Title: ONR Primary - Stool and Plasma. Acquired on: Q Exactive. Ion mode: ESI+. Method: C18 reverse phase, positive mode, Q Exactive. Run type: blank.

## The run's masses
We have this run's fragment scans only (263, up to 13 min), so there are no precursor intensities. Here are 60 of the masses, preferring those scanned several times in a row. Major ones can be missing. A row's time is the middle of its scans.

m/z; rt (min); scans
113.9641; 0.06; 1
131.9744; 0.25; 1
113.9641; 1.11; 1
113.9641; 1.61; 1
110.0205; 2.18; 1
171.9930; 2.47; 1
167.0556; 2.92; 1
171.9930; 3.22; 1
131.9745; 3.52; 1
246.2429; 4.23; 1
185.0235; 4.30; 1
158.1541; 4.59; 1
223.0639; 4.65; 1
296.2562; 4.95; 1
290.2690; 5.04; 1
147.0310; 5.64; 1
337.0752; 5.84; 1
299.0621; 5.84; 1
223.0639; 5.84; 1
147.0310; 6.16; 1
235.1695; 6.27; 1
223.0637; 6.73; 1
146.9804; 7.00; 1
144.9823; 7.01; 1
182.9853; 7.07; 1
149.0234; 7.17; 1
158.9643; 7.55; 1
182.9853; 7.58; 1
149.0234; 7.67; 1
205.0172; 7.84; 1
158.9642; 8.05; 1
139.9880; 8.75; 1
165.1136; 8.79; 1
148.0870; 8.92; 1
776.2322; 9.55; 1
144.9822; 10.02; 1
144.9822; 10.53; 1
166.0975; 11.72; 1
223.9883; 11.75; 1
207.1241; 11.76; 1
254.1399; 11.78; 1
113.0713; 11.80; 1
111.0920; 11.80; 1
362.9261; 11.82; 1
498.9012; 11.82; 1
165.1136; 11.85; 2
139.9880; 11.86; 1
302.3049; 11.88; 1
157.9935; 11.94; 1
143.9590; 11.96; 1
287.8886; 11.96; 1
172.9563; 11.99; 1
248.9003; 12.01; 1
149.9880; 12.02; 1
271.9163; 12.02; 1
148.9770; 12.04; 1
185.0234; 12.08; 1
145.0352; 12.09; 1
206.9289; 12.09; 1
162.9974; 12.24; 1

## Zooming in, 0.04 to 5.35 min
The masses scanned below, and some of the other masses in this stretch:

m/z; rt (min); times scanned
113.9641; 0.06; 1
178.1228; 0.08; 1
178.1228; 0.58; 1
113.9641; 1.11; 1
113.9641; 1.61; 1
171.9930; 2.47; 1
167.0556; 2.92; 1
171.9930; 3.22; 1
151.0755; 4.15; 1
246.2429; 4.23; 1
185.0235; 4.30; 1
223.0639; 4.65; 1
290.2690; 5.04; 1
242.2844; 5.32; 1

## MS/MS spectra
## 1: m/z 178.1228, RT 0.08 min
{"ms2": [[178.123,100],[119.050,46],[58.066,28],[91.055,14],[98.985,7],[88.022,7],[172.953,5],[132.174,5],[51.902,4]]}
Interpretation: The ion is C11H16NO+.
Chance of each structure for C11H16NO [M]+: (3-formylphenyl)methyl-trimethylazanium, C[N+](C)(C)Cc1cccc(C=O)c1 (0.34); (2-formylphenyl)methyl-trimethylazanium, C[N+](C)(C)Cc1ccccc1C=O (0.27); trimethyl(phenacyl)azanium, C[N+](C)(C)CC(=O)c1ccccc1 (0.16); (4-formylphenyl)methyl-trimethylazanium, C[N+](C)(C)Cc1ccc(C=O)cc1 (0.04); something else (0.19)
Peak assignments: m/z 178.123 C11H16NO+ precursor; m/z 119.050 C8H7O+ loss of C3H9N; m/z 91.055 C7H7+ loss of C4H9NO; m/z 58.066 C3H8N+ loss of C8H8O

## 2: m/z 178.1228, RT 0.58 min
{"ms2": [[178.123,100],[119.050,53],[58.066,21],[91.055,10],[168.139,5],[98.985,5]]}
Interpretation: The ion is C11H16NO+.
Chance of each structure for C11H16NO [M]+: (3-formylphenyl)methyl-trimethylazanium, C[N+](C)(C)Cc1cccc(C=O)c1 (0.34); (2-formylphenyl)methyl-trimethylazanium, C[N+](C)(C)Cc1ccccc1C=O (0.27); trimethyl(phenacyl)azanium, C[N+](C)(C)CC(=O)c1ccccc1 (0.16); (4-formylphenyl)methyl-trimethylazanium, C[N+](C)(C)Cc1ccc(C=O)cc1 (0.04); something else (0.19)
Peak assignments: m/z 178.123 C11H16NO+ precursor; m/z 119.050 C8H7O+ loss of C3H9N; m/z 91.055 C7H7+ loss of C4H9NO; m/z 58.066 C3H8N+ loss of C8H8O

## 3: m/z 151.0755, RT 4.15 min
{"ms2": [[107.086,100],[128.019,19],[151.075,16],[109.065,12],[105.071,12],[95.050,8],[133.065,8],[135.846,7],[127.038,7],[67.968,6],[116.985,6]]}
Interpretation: The ion is C9H11O2+.
Peak assignments: m/z 151.075 C9H11O2+ precursor; m/z 133.065 C9H9O+ loss of H2O; m/z 109.065 C7H9O+ loss of C2H2O; m/z 107.086 C8H11+ loss of CO2; m/z 105.071 C8H9+ loss of CH2O2; m/z 95.050 C6H7O+ loss of C3H4O

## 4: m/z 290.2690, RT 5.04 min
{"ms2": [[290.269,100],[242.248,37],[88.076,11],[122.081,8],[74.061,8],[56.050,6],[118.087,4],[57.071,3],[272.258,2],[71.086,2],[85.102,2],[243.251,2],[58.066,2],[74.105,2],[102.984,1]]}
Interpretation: Likely formula C16H35NO3 ([M+H]+, ion C16H36NO3+). Class: Organonitrogen compounds.
Chance of each structure for C16H35NO3 [M+H]+: N,N-bis(2-hydroxyethyl)dodecan-1-amine oxide, CCCCCCCCCCCC[N+]([O-])(CCO)CCO (0.49); something else (0.51)
Peak assignments: m/z 290.269 C16H36NO3+ precursor; m/z 272.258 C16H34NO2+ loss of H2O; m/z 242.248 C15H32NO+ loss of CH4O2; m/z 122.081 C4H12NO3+ loss of C12H24; m/z 118.087 C5H12NO2+ loss of C11H24O; m/z 88.076 C4H10NO+; m/z 85.102 C6H13+; m/z 74.061 C3H8NO+; m/z 71.086 C5H11+; m/z 58.066 C3H8N+; m/z 57.071 C4H9+; m/z 56.050 C3H6N+

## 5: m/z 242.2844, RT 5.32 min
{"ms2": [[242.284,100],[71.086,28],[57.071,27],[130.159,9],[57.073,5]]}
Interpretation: The ion is C16H36N+. Class: Organonitrogen compounds.
Peak assignments: m/z 242.284 C16H36N+ precursor; m/z 130.159 C8H20N+ loss of C8H16; m/z 71.086 C5H11+ loss of C11H25N; m/z 57.071 C4H9+ loss of C12H27N

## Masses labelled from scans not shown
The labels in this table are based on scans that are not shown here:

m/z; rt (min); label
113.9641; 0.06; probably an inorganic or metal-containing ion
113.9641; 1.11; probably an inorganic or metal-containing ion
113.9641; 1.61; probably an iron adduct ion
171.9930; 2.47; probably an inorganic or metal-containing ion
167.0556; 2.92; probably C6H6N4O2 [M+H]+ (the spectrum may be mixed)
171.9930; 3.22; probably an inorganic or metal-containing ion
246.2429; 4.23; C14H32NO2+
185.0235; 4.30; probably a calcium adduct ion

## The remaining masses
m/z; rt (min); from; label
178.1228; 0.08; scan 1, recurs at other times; C11H16NO+ (perhaps background, or a peak's tail)
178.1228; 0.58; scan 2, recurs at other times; C11H16NO+ (perhaps background, or a peak's tail)
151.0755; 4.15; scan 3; C9H11O2+
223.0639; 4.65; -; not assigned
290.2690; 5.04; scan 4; probably C16H35NO3 [M+H]+
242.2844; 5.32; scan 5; C16H36N+